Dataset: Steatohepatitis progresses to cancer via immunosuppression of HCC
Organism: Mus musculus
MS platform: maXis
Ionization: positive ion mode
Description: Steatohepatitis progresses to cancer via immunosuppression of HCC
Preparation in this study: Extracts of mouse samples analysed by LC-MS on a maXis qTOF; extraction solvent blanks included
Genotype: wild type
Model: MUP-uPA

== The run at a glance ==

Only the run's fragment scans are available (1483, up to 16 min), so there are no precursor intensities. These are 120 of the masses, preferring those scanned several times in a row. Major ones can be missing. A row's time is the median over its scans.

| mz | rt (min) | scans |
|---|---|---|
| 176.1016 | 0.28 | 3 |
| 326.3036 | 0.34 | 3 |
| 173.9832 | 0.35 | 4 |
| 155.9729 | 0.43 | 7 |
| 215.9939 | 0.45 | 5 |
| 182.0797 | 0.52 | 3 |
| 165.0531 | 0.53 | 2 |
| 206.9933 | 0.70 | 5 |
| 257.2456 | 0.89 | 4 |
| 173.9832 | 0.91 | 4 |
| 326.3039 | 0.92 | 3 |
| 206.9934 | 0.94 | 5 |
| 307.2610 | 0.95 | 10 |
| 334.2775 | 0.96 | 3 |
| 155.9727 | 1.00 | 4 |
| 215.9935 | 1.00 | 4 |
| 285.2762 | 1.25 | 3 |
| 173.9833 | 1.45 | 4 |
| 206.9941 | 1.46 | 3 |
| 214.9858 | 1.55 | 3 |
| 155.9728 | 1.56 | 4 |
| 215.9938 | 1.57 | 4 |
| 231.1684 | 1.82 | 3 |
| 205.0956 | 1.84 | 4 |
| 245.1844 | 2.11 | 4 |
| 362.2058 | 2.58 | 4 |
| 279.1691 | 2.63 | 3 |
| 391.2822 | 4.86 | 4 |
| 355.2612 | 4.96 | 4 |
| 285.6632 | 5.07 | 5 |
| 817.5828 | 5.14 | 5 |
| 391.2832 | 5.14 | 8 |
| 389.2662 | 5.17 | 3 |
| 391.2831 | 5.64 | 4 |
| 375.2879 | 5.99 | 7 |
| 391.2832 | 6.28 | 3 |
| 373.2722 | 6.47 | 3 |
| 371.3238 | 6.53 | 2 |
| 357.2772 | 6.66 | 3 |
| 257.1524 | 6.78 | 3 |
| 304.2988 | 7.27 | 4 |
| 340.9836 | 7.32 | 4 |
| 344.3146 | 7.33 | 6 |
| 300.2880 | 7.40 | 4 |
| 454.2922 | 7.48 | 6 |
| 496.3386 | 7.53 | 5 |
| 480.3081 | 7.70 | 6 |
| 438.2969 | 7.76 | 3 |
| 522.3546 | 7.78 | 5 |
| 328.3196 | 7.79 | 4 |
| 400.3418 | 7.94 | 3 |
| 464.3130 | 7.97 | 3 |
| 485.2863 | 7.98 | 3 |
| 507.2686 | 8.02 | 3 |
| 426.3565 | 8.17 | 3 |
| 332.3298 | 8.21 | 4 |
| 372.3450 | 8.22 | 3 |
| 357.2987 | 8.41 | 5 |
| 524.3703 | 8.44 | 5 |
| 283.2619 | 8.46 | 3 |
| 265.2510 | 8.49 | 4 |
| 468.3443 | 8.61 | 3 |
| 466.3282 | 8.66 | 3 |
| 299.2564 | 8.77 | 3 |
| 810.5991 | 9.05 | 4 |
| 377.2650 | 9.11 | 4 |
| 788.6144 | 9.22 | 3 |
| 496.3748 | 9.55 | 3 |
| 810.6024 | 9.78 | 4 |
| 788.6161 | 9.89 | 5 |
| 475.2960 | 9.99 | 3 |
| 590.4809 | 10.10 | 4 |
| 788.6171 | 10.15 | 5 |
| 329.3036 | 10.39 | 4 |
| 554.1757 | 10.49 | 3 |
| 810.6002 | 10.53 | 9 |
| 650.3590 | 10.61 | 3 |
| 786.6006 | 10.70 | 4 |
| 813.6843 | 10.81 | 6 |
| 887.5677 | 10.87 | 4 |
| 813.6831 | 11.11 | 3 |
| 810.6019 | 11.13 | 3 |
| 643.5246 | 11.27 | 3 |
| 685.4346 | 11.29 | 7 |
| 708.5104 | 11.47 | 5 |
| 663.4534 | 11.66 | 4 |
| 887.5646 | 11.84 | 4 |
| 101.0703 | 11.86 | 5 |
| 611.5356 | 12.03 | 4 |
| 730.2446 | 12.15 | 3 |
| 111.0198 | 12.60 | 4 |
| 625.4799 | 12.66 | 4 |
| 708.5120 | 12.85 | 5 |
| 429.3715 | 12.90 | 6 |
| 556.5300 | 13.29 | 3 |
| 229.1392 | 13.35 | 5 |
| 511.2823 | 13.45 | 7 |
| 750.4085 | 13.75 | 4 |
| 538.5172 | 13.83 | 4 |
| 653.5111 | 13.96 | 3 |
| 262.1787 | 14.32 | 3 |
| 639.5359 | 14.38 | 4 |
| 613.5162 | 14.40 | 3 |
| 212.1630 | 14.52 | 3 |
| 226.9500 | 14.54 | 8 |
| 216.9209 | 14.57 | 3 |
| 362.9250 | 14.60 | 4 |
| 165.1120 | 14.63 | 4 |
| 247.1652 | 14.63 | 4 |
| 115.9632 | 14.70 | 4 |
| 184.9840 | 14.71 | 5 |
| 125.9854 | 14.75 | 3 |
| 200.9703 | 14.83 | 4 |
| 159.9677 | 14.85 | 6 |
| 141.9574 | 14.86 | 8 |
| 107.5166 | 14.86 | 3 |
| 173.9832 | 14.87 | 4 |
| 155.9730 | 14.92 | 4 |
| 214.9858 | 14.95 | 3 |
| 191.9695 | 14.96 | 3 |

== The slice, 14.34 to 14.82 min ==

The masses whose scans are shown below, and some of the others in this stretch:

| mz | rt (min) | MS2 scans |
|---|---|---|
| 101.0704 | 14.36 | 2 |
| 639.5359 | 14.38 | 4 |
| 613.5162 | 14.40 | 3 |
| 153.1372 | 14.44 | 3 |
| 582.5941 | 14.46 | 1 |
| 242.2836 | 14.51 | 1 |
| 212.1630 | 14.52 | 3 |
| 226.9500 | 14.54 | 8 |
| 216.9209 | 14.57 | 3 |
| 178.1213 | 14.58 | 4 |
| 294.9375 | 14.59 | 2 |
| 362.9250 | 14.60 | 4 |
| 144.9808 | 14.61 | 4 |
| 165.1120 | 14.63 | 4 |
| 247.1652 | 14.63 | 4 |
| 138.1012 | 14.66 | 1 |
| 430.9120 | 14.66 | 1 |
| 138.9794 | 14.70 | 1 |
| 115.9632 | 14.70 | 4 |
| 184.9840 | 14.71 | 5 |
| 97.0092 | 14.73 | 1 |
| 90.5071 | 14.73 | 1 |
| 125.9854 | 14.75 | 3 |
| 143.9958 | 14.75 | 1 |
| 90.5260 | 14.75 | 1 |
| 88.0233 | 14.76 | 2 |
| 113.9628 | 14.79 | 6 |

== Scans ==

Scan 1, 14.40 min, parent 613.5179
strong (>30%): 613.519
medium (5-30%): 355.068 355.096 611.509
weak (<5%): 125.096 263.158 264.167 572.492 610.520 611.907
Ion formula probably C40H69O4+. A better scan would help confirm this.

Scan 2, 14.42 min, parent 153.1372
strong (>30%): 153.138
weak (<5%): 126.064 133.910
Ion formula probably C9H17N2+. A better scan would help confirm this.

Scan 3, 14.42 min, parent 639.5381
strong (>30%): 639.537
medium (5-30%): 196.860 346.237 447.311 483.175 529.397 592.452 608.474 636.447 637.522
Unassigned.

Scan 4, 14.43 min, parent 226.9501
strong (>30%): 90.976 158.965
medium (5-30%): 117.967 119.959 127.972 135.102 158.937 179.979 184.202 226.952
Reads as salt cluster ion. A better scan would help confirm this. Estimated probability 0.95.

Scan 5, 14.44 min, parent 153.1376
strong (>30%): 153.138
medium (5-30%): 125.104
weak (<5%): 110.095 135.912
Ion formula probably C9H17N2+.

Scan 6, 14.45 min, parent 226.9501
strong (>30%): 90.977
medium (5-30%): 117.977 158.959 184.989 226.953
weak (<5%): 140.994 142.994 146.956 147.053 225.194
Reads as salt cluster ion. A better scan would help confirm this. Estimated probability 0.95.

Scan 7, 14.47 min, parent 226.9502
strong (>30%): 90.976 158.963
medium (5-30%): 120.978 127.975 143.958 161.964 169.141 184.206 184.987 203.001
Reads as salt cluster ion. Estimated probability 0.80.

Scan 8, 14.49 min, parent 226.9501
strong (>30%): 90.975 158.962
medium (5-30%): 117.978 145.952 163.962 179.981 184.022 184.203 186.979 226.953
Reads as salt cluster ion. Estimated probability 0.97.

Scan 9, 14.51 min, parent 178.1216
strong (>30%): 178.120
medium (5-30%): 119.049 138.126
Ion C11H16NO+, likely [M+H]+ of C11H15NO; structure open. A better scan would help confirm this. Estimated probability 0.85.
Peak formulas, by exact mass: m/z 178.120 C11H16NO+ precursor | m/z 119.049 C8H7O+ (C3H9N lost)

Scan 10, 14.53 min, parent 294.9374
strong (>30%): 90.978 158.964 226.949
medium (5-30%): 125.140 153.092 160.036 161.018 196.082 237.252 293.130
Reads as salt cluster ion. Estimated probability 0.80.

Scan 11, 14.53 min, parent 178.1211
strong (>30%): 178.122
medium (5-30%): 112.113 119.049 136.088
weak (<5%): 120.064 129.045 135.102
Ion C11H16NO+, likely [M+H]+ of C11H15NO; structure open. A better scan would help confirm this. Estimated probability 0.77.
Peak formulas, by exact mass: m/z 178.122 C11H16NO+ precursor | m/z 119.049 C8H7O+ (C3H9N lost) | m/z 112.113 C7H14N+ (C4H2O lost)

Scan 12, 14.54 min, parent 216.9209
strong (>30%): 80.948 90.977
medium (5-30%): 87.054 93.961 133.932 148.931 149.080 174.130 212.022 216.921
Reads as salt cluster ion (C2H2O4ClNa4+). Estimated probability 0.97.

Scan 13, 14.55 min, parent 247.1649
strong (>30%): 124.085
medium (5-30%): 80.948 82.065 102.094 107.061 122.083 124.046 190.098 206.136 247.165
Ion formula probably C12H19N6+. A better scan would help confirm this. Some main peaks are unassigned, so the spectrum may be mixed.

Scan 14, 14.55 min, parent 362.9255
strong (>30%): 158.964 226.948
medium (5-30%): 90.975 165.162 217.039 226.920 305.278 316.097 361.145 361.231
Reads as salt cluster ion. Estimated probability 0.80.

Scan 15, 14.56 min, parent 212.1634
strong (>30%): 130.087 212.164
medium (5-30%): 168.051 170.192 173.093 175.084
Ion C12H22NO2+, likely [M+H]+ of C12H21NO2; structure open. Estimated probability 0.85.
Peak formulas, by exact mass: m/z 212.164 C12H22NO2+ precursor | m/z 130.087 C6H12NO2+ (C6H10 lost)

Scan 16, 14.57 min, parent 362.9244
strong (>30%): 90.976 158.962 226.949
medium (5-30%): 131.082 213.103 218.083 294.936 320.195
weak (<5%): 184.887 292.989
Reads as salt cluster ion. Estimated probability 0.80.

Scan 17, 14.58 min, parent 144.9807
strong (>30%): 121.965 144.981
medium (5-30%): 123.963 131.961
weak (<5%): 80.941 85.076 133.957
Reads as inorganic or metal-containing ion. Estimated probability 0.80.

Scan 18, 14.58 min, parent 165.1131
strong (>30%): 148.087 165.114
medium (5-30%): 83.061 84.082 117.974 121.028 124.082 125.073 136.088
Ion C8H13N4+, likely [M+H]+ of C8H12N4; structure open. Estimated probability 0.74.
Peak formulas, by exact mass: m/z 165.114 C8H13N4+ precursor | m/z 148.087 C8H10N3+ (NH3 lost) | m/z 136.088 C7H10N3+ (CH3N lost) | m/z 84.082 C5H10N+ (C3H3N3 lost) | m/z 83.061 C4H7N2+ (C4H6N2 lost)

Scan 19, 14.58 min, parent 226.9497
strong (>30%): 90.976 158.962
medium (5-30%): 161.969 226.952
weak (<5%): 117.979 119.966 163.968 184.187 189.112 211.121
Reads as salt cluster ion. A better scan would help confirm this. Estimated probability 0.95.

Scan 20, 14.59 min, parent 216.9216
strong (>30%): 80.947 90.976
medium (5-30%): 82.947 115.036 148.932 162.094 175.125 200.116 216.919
Reads as salt cluster ion (C2H2O4ClNa4+). A better scan would help confirm this. Estimated probability 0.95.

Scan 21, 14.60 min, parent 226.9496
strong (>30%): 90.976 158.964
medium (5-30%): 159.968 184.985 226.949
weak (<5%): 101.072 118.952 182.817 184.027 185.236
Reads as salt cluster ion. A better scan would help confirm this. Estimated probability 0.95.

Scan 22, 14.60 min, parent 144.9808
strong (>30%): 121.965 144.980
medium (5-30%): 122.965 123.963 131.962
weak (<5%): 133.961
Reads as inorganic or metal-containing ion. Estimated probability 0.80.

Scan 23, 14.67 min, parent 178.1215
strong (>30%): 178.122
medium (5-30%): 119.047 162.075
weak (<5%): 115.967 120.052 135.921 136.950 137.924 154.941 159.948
The ion is C11H16NO+. A better scan would help confirm this.

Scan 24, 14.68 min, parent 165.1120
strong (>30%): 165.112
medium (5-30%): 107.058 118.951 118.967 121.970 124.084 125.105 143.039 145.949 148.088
Ion formula probably C8H13N4+. A better scan would help confirm this.

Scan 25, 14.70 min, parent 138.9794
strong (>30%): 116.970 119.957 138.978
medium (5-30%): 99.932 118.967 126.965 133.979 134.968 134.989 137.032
Reads as inorganic or metal-containing ion. A better scan would help confirm this. Estimated probability 0.78.

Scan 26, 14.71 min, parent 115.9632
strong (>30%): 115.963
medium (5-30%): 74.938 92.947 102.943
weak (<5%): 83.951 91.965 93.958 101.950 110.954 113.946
Reads as inorganic or metal-containing ion. Estimated probability 0.80.

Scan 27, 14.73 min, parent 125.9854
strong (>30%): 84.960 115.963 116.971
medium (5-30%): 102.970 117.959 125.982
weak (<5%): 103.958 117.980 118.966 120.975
Reads as inorganic or metal-containing ion. Estimated probability 0.80.

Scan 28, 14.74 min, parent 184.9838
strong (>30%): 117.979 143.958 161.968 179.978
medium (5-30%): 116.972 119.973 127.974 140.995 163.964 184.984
Reads as inorganic or metal-containing ion. Estimated probability 0.80.

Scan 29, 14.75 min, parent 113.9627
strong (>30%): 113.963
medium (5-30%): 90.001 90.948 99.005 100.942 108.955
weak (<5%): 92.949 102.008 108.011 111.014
Reads as inorganic or metal-containing ion. Estimated probability 0.80.

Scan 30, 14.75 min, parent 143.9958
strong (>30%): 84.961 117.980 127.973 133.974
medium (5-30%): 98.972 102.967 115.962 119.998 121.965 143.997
Reads as inorganic or metal-containing ion. Estimated probability 0.80.

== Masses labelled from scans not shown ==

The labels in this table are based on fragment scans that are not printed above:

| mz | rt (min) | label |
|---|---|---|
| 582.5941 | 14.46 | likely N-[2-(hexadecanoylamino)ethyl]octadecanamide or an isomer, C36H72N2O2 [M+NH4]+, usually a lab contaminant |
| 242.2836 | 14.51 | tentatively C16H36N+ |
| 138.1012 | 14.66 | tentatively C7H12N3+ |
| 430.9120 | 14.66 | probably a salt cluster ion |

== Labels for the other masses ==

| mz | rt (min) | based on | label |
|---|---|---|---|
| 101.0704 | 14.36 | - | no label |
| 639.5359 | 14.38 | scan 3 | no label |
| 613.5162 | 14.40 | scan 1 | tentatively C40H69O4+ |
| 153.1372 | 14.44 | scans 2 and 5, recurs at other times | tentatively C9H17N2+ (perhaps background, or a peak's tail) |
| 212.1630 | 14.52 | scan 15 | probably C12H21NO2 [M+H]+ |
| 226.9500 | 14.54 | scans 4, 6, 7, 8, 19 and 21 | probably a salt cluster ion |
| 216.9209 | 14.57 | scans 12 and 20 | probably a salt cluster ion |
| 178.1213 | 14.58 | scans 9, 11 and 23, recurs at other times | probably C11H15NO [M+H]+ (perhaps background, or a peak's tail) |
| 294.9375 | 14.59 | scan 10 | probably a salt cluster ion |
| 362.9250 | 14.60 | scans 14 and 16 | probably a salt cluster ion |
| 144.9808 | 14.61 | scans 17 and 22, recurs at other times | probably an inorganic or metal-containing ion (perhaps background, or a peak's tail) |
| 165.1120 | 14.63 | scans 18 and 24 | probably C8H12N4 [M+H]+ |
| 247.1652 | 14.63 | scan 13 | tentatively C12H19N6+ (the spectrum may be mixed) |
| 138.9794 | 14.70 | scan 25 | probably an inorganic or metal-containing ion |
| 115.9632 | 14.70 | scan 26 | probably an inorganic or metal-containing ion |
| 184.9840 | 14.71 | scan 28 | probably an inorganic or metal-containing ion |
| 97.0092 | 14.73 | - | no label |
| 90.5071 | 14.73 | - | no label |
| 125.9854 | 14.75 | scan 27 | probably an inorganic or metal-containing ion |
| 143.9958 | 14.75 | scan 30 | probably an inorganic or metal-containing ion |
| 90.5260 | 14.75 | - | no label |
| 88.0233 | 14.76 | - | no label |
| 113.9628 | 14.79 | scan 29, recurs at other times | probably an inorganic or metal-containing ion (perhaps background, or a peak's tail) |